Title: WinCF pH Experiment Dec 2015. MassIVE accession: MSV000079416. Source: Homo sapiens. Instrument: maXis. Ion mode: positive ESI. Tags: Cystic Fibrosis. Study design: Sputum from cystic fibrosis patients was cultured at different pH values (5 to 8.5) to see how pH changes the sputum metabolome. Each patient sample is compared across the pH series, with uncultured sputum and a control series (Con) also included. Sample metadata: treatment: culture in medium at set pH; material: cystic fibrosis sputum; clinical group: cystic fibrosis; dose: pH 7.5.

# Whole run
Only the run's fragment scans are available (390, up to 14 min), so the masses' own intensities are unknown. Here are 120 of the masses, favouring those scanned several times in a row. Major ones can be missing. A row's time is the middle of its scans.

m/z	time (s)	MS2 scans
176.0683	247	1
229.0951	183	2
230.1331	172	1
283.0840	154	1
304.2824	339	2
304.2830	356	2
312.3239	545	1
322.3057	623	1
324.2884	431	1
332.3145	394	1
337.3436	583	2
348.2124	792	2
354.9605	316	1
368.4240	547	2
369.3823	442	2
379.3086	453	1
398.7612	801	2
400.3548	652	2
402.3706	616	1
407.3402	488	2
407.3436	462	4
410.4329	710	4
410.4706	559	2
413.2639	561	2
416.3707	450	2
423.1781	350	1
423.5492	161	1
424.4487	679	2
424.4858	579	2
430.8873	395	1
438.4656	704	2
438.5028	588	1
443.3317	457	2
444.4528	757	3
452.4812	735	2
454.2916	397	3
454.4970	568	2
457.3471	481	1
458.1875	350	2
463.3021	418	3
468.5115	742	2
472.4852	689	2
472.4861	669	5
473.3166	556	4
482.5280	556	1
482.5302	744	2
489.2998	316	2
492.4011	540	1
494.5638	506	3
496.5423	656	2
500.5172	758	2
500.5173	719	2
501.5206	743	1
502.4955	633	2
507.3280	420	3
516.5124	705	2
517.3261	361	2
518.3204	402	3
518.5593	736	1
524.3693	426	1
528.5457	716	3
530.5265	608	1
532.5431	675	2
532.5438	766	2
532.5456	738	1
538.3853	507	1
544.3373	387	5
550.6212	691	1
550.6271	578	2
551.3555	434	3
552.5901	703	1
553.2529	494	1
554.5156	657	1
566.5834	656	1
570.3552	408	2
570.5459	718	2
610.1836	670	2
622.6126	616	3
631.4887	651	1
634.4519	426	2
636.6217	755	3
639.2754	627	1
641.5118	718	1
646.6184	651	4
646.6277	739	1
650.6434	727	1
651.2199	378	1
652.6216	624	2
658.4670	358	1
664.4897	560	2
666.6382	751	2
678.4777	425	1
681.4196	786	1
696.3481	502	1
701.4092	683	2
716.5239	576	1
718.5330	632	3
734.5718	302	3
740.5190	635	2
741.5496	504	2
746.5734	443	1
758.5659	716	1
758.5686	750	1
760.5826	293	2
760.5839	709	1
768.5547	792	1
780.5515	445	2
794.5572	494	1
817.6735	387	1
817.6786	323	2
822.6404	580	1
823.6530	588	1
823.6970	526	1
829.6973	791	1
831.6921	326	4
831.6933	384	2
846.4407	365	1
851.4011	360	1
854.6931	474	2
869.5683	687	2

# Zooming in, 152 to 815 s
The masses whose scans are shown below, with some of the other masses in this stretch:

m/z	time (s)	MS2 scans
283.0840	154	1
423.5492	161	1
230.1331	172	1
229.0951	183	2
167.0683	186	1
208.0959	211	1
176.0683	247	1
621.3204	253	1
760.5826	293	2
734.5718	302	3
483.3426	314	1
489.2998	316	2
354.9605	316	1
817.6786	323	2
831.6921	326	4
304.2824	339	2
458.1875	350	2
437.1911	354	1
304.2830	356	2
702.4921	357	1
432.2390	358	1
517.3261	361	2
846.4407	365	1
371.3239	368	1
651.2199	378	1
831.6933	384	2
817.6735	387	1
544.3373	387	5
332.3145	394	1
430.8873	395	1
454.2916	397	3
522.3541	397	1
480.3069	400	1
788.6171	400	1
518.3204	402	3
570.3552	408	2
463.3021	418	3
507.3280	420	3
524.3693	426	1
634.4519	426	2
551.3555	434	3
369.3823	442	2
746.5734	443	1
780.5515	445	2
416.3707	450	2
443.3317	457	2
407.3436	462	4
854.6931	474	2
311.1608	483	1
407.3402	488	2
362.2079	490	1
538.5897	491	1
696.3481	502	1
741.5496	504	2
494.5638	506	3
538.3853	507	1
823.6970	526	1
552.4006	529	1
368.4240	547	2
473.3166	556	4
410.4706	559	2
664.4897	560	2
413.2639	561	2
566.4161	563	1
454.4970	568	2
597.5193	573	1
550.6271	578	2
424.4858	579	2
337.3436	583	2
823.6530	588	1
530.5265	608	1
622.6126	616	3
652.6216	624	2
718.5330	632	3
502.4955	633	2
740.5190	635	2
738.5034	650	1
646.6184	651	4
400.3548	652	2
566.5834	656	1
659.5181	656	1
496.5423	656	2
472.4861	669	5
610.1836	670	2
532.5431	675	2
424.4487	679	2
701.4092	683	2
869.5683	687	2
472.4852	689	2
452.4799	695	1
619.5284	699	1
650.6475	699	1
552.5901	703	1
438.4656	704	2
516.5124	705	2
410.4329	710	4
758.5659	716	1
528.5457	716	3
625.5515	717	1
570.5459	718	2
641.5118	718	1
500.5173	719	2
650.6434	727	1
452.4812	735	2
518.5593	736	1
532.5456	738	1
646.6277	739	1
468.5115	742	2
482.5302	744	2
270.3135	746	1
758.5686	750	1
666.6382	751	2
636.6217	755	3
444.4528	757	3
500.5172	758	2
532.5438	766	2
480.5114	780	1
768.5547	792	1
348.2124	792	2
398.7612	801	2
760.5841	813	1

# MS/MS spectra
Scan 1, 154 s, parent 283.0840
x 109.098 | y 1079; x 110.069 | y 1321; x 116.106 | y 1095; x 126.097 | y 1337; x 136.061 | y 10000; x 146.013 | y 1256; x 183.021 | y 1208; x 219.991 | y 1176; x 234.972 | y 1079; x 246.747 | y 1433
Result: Formula: undetermined. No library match.

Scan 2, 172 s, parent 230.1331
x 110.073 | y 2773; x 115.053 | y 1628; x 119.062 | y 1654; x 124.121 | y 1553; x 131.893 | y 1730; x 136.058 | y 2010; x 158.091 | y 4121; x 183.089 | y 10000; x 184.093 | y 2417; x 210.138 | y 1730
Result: Formula: undetermined. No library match.

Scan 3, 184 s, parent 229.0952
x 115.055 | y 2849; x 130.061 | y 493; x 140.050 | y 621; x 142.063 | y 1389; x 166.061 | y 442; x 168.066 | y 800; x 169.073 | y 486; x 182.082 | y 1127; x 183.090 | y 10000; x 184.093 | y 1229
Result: [M+H]+ of C13H12N2O2; best candidate, uncertain: CC1=NC(C(=O)O)Cc2c1[nH]c1ccccc21. A better scan would help confirm this.
Candidates for C13H12N2O2 [M+H]+, with the chance of each:
- 0.56 CC1=NC(C(=O)O)Cc2c1[nH]c1ccccc21
- 0.44 not listed
Assigned peaks:
- 183.090 = C12H11N2+

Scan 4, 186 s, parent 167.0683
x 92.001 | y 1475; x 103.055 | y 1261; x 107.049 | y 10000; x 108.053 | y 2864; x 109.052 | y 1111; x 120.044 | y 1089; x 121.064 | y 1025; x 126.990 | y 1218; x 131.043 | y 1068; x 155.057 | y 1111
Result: Likely formula C9H10O3 ([M+H]+, ion C9H11O3+).

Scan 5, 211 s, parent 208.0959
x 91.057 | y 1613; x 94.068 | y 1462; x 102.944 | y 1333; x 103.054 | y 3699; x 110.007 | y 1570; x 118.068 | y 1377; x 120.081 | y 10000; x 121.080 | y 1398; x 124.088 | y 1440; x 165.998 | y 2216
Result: Likely formula C11H13NO3 ([M+H]+, ion C11H14NO3+). Much of the strong signal is not assigned to this ion.

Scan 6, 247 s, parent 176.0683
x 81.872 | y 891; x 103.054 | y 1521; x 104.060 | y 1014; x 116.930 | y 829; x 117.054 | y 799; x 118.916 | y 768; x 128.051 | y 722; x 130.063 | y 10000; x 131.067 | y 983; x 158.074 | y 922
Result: The ion is C10H10NO2+. A better scan would help confirm this.

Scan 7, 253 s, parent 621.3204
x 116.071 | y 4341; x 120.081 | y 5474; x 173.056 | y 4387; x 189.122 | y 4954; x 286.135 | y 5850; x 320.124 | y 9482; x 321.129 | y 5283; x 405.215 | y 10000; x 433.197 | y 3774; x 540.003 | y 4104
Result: Fragments with one fitting formula: 120.081 C8H10N+, 116.071 C5H10NO2+. Often a marker: 120.081 (phenylalanine immonium); isomers are possible. Formula: undetermined. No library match.

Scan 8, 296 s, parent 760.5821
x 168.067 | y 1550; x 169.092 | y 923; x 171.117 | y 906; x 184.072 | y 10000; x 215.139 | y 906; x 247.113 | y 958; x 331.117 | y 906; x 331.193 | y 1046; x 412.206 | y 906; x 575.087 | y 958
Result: PC 34:1, C42H82NO8P, [M+H]+; phosphatidylcholine by its class-specific fragments.
Assigned peaks:
- 171.117 = C13H15+

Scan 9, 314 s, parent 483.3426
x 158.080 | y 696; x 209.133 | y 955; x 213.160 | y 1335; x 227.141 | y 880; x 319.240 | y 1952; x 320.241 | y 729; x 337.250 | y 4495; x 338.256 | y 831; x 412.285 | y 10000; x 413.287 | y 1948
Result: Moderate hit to glycocholic acid, C(NC(=O)CCC(C)C1CCC2C3C(O)CC4CC(O)CCC4(C)C3CC(O)C12C)C(=O)O; C26H43NO6 as [M+NH4]+. The formula is firmer than the structure. Class: Lipids and lipid-like molecules > Steroids and steroid derivatives.
Assigned peaks:
- 412.285 = C26H38NO3+
- 337.250 = C24H33O+
- 319.240 = C24H31+
- 227.141 = C16H19O+
- 213.160 = C11H21N2O2+
- 209.133 = C16H17+
- 158.080 = C7H12NO3+

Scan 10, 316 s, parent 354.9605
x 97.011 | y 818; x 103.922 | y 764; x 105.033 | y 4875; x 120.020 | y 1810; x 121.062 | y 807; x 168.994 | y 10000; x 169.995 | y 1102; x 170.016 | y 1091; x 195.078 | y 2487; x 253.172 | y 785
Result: Candidate ion formulas, none certain: C10H8KN2O8S+ 0.15. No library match.

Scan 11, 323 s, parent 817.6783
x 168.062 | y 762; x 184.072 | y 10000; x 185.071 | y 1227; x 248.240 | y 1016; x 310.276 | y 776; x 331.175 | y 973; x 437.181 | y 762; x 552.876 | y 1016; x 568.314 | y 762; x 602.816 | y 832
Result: A weak lead: PC O-38:2, C46H90NO7P, [M+NH4]+. A better scan would help confirm this.

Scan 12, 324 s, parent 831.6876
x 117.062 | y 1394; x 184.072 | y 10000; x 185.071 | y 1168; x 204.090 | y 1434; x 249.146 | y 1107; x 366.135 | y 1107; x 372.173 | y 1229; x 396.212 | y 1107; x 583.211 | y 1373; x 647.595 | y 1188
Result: A weak lead: SM 42:0;O4, C47H97N2O8P, [M+H-H2O]+. A better scan would help confirm this.
Assigned peaks:
- 396.212 = C17H35NO7P+
- 185.071 = C11H9N2O+

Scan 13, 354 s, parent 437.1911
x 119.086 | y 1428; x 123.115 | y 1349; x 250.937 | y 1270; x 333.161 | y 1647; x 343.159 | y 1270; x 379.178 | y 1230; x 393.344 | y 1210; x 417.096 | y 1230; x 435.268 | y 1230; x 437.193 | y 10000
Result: Tentative composition C24H30NaO6+. Another ion of the same compound would help confirm this.

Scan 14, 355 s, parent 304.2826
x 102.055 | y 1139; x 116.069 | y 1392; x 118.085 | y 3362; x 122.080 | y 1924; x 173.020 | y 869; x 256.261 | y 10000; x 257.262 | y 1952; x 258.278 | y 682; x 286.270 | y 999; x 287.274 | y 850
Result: Likely formula C17H37NO3 ([M+H]+, ion C17H38NO3+).
Assigned peaks:
- 258.278 = C16H36NO+
- 256.261 = C16H34NO+
- 122.080 = C4H12NO3+
- 116.069 = C5H10NO2+
- 102.055 = C4H8NO2+

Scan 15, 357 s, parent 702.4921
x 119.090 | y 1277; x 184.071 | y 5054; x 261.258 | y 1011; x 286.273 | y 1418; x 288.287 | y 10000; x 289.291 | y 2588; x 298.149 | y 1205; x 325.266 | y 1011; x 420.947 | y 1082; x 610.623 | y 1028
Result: Candidate ion formulas, none certain: C41H68NO8+ 0.29; C38H72NO8S+ 0.16. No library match.

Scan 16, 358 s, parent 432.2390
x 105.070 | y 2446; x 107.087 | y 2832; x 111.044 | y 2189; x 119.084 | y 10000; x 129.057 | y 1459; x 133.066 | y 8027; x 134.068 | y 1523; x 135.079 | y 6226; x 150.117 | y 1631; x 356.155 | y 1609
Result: The ion is C24H34NO6+. A better scan would help confirm this. Much of the strong signal is not assigned to this ion.

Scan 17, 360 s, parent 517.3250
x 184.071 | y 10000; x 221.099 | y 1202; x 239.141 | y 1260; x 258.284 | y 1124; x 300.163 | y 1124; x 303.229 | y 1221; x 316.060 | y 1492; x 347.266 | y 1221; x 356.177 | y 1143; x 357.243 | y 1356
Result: Formula: undetermined. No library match.

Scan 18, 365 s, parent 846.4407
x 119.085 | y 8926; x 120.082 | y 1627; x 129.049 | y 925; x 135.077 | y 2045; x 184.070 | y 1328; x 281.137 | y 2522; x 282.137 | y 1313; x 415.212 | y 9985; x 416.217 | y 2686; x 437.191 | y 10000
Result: Tentative composition C48H64NO12+. Another ion of the same compound would help confirm this.
Assigned peaks:
- 437.191 = C33H25O+
- 282.137 = C22H18+•
- 281.137 = C15H21O5+
- 119.085 = C9H11+

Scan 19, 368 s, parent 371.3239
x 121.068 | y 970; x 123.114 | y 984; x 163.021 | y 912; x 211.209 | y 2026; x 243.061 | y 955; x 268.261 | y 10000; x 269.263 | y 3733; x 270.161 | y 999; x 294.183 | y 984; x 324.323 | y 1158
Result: Tentative composition C21H43N2O3+.
Assigned peaks:
- 268.261 = C17H34NO+

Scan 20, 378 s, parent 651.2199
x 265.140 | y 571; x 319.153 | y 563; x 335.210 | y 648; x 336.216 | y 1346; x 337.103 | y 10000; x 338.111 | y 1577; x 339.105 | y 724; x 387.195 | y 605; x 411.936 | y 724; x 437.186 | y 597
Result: Tentative composition C36H36NaO10+. Another ion of the same compound would help confirm this.
Assigned peaks:
- 387.195 = C26H27O3+
- 337.103 = C18H18NaO5+
- 265.140 = C13H22NaO4+

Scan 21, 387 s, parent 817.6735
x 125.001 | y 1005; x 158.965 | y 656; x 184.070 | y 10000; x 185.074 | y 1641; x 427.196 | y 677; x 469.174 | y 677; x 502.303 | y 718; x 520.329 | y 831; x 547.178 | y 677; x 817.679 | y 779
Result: Tentative composition C46H94N2O7P+.

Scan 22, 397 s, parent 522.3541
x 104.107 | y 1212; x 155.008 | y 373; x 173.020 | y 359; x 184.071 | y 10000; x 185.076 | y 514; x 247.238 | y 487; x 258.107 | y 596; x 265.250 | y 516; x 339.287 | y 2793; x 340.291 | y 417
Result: Fragments are those of a lysophosphatidylcholine. Mass fits LPC 18:1, C26H52NO7P, as [M+H]+.
Assigned peaks:
- 339.287 = C21H39O3+
- 265.250 = C18H33O+
- 104.107 = C5H14NO+

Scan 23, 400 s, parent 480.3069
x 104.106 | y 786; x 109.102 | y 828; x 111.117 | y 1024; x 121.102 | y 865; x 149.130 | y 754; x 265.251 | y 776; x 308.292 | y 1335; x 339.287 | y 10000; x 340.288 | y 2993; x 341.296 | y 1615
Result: Level 3: LPE 18:1 | C23H46NO7P | [M+H]+.
Assigned peaks:
- 339.287 = C21H39O3+
- 308.292 = C20H38NO+
- 265.251 = C18H33O+
- 121.102 = C9H13+
- 111.117 = C8H15+

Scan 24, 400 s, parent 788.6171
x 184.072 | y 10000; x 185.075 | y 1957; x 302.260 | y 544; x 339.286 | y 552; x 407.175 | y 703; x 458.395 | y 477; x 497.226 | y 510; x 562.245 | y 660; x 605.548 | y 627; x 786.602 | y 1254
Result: A weak lead: PC 36:1, C44H86NO8P, [M+H]+.
Assigned peaks:
- 605.548 = C39H73O4+
- 339.286 = C21H39O3+

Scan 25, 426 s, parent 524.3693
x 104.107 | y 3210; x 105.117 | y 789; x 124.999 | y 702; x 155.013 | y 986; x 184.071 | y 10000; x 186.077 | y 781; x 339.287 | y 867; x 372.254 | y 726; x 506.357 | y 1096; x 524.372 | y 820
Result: Fragments are those of a lysophosphatidylcholine. Mass fits LPC 18:0, C26H54NO7P, as [M+H]+. The spectrum gives chain length, not branching or attachment site.
Assigned peaks:
- 524.372 = precursor
- 506.357 = C26H53NO6P+
- 339.287 = C21H39O3+
- 124.999 = C2H6O4P+
- 104.107 = C5H14NO+

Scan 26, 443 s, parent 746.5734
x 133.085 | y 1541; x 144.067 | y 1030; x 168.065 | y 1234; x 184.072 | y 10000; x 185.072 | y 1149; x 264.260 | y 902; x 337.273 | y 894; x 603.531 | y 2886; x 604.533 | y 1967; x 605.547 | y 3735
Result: Fragments with one fitting formula: 168.065 C8H10NO3+. Formula: undetermined. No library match.

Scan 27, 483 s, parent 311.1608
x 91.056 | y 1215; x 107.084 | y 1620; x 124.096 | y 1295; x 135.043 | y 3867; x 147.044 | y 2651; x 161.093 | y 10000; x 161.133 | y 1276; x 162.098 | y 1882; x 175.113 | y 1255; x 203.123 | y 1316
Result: Tentative composition C20H23O3+. Much of the strong signal is not assigned to this ion.

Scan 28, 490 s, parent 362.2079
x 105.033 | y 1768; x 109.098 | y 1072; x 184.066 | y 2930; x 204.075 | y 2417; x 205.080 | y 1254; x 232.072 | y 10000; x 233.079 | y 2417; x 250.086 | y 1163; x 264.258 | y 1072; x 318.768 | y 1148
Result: Tentative composition C24H28NO2+. Much of the strong signal is not assigned to this ion.

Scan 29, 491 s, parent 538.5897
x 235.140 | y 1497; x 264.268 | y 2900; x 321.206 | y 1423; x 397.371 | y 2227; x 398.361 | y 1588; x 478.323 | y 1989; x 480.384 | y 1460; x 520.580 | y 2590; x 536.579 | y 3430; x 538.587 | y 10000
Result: Tentative composition C36H76NO+. Much of the strong signal is not assigned to this ion.

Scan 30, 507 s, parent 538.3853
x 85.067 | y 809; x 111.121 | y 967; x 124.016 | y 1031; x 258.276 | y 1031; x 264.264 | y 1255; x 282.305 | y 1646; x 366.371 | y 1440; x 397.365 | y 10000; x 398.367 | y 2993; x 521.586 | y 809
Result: Lipid: LPE 22:0 (C27H56NO7P, [M+H]+).
Assigned peaks:
- 397.365 = C25H49O3+
- 366.371 = C24H48NO+
- 124.016 = C2H7NO3P+

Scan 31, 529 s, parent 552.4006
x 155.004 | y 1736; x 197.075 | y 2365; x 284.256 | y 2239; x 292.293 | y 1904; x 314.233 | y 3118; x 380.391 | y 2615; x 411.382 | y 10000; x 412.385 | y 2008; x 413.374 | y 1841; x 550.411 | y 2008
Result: [M+H]+ of LPE 23:0, C28H58NO7P (rule-based lipid annotation).
Assigned peaks:
- 411.382 = C26H51O3+
- 314.233 = C17H32NO4+
- 284.256 = C17H34NO2+

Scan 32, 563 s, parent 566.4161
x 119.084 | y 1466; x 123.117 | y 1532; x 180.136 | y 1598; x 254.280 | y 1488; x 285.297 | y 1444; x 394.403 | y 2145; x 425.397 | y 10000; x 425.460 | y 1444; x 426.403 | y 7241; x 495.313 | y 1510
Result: LPE 24:0, C29H60NO7P, [M+H]+; lysophosphatidylethanolamine by its class-specific fragments.
Assigned peaks:
- 425.397 = C27H53O3+
- 394.403 = C26H52NO+
- 123.117 = C9H15+

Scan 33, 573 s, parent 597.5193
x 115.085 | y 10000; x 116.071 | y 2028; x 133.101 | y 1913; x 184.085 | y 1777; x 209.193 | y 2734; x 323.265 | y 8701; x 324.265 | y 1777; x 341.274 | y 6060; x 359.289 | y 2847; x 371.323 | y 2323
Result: Fragments with one fitting formula: 133.101 C10H13+, 116.071 C5H10NO2+, 115.085 C5H11N2O+. Formula: undetermined. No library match.

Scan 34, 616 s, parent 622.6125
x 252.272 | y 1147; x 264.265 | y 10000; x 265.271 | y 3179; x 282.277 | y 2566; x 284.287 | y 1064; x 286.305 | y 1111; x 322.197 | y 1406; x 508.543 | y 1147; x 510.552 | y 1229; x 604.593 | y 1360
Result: ceramide; Cer 18:1;O2/22:0; C40H79NO3; [M+H]+.
Assigned peaks:
- 508.543 = C34H70NO+
- 282.277 = C18H36NO+

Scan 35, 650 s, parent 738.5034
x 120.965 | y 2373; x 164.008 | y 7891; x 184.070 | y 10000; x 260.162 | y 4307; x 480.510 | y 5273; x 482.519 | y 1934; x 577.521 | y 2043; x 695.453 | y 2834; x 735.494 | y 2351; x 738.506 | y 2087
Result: Tentative composition C41H73NO8P+.

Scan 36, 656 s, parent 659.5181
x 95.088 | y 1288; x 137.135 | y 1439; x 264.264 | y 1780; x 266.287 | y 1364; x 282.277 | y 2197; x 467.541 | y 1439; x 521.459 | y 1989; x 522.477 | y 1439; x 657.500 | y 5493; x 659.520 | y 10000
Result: Formula: undetermined. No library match.

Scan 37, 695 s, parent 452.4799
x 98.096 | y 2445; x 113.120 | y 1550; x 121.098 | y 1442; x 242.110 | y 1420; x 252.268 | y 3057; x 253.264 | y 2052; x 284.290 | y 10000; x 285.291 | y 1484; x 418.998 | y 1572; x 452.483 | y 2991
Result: Fragments with one fitting formula: 98.096 C6H12N+. Formula: undetermined. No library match.

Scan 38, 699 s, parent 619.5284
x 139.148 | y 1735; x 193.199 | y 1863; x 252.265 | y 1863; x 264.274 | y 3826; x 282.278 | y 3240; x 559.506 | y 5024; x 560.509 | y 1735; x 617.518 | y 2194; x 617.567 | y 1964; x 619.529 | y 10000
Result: Neutral losses: C2H4O2 to 559.506. Fragments with one fitting formula: 139.148 C10H19+. Formula: undetermined. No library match.

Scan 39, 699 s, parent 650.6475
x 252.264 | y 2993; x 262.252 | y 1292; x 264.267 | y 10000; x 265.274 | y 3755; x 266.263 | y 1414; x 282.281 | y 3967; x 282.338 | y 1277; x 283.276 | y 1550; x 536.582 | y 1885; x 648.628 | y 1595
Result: Formula: undetermined. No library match.

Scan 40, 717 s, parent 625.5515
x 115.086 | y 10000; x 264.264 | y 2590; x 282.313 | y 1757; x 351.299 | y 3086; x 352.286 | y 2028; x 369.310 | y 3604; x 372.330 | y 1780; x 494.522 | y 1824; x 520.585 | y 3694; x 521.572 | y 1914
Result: Fragments with one fitting formula: 115.086 C5H11N2O+. Formula: undetermined. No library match.

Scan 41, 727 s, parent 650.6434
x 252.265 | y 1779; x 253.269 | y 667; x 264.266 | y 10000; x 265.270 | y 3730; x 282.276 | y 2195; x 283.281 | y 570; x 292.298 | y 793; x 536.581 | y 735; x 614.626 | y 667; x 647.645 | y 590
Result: Level 3: Cer 18:1;O2/24:0 | C42H83NO3 | [M+H]+.
Assigned peaks:
- 292.298 = C20H38N+
- 282.276 = C18H36NO+
- 264.266 = C18H34N+

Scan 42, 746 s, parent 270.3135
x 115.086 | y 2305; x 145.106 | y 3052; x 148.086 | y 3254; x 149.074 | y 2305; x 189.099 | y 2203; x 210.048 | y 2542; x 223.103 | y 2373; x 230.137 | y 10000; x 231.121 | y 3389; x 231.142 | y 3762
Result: Tentative composition C18H40N+. Much of the strong signal is not assigned to this ion.

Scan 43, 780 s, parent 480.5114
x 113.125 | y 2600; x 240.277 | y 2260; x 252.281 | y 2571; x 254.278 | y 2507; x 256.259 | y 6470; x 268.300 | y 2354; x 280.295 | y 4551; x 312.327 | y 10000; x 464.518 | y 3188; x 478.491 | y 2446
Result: Tentative composition C32H66NO+. Much of the strong signal is not assigned to this ion.

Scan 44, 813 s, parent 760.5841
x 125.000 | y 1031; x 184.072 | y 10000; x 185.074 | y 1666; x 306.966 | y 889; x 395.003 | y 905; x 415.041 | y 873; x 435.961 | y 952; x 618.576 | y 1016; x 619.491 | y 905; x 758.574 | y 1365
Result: phosphatidylcholine; PC 34:1; C42H82NO8P; [M+H]+.
Assigned peaks:
- 618.576 = C40H76NO3+
- 125.000 = C2H6O4P+

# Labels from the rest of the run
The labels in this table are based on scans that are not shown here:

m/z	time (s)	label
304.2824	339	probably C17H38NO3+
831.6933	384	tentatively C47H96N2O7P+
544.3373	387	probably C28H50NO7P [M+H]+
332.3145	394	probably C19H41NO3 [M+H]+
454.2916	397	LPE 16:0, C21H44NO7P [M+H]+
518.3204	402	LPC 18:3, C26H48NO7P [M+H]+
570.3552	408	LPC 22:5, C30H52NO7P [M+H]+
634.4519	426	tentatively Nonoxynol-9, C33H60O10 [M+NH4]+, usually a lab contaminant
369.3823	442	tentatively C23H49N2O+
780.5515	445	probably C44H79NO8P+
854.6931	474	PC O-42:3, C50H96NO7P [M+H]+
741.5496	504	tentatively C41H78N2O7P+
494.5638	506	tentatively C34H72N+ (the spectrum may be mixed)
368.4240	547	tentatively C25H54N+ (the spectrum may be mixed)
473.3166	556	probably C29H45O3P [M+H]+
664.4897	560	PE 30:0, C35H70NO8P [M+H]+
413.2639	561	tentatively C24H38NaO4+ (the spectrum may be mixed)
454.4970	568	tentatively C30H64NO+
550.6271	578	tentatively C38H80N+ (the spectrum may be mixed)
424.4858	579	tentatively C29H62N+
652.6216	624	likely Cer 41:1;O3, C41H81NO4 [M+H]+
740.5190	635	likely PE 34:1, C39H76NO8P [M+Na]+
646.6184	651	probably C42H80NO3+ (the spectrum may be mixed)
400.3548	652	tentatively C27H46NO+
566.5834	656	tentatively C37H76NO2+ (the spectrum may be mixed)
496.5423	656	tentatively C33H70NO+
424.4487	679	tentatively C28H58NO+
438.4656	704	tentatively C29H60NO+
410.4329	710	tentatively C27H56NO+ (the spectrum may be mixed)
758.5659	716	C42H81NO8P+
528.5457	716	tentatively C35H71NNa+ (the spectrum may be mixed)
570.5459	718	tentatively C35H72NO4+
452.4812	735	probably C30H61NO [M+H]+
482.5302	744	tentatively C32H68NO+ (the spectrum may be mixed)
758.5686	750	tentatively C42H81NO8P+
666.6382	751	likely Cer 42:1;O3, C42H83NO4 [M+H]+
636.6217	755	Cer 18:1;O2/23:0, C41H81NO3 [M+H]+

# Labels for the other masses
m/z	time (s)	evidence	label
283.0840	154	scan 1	unknown
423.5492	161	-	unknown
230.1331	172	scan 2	unknown
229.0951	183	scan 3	tentatively CC1=NC(C(=O)O)Cc2c1[nH]c1ccccc21, C13H12N2O2 [M+H]+
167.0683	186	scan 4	probably C9H10O3 [M+H]+
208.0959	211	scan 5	probably C11H13NO3 [M+H]+ (the spectrum may be mixed)
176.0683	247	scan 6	probably C10H10NO2+
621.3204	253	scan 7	unknown
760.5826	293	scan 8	PC 34:1, C42H82NO8P [M+H]+
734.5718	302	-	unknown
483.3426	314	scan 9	tentatively glycocholic acid or an isomer, C26H43NO6 [M+NH4]+
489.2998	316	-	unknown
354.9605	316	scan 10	unknown
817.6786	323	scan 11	tentatively PC O-38:2, C46H90NO7P [M+NH4]+
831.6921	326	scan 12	tentatively SM 42:0;O4, C47H97N2O8P [M+H-H2O]+
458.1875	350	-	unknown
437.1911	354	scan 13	tentatively C24H30NaO6+
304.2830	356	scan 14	probably C17H37NO3 [M+H]+
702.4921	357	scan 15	unknown
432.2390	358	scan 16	probably C24H34NO6+ (the spectrum may be mixed)
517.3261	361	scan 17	unknown
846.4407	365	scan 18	tentatively C48H64NO12+
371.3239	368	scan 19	tentatively C21H43N2O3+
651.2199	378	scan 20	tentatively C36H36NaO10+
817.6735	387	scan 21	tentatively C46H94N2O7P+
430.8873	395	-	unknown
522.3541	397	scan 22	LPC 18:1, C26H52NO7P [M+H]+
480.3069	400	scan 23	LPE 18:1, C23H46NO7P [M+H]+
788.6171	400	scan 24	tentatively PC 36:1, C44H86NO8P [M+H]+
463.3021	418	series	likely a PEG-type polymer or detergent, one of a series with steps of C2H4O
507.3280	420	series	likely a PEG-type polymer or detergent, one of a series with steps of C2H4O
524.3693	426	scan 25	LPC 18:0, C26H54NO7P [M+H]+
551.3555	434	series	likely a PEG-type polymer or detergent, one of a series with steps of C2H4O
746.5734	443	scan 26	unknown
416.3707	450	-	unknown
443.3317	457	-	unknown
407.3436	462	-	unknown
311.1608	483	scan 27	tentatively C20H23O3+ (the spectrum may be mixed)
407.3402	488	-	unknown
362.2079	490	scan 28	tentatively C24H28NO2+ (the spectrum may be mixed)
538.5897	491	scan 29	tentatively C36H76NO+ (the spectrum may be mixed)
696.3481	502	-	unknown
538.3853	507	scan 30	LPE 22:0, C27H56NO7P [M+H]+
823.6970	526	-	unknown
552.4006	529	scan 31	LPE 23:0, C28H58NO7P [M+H]+
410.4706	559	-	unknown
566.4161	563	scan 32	LPE 24:0, C29H60NO7P [M+H]+
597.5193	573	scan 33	unknown
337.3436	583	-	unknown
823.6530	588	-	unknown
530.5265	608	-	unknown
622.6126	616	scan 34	Cer 18:1;O2/22:0, C40H79NO3 [M+H]+
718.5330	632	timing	probably [M+H]+ of the molecule that gives 740.5190 (likely PE 34:1)
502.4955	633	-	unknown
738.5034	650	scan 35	tentatively C41H73NO8P+
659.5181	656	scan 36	unknown
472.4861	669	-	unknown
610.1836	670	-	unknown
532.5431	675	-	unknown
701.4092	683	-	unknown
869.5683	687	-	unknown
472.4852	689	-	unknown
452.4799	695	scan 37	unknown
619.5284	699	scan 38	unknown
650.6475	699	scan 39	unknown
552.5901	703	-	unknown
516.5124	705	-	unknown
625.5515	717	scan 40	unknown
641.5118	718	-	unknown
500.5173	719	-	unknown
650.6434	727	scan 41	Cer 18:1;O2/24:0, C42H83NO3 [M+H]+
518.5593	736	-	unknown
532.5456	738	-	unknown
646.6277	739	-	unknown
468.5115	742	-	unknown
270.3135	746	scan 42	tentatively C18H40N+ (the spectrum may be mixed)
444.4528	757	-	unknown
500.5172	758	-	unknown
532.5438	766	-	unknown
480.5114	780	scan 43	tentatively C32H66NO+ (the spectrum may be mixed)
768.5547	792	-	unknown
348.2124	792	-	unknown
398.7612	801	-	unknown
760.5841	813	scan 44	PC 34:1, C42H82NO8P [M+H]+

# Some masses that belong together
- At 635 s, 2 masses probably come from one molecule, likely PE 34:1 (C39H76NO8P): 740.5190 [M+Na]+ and 718.5330 [M+H]+.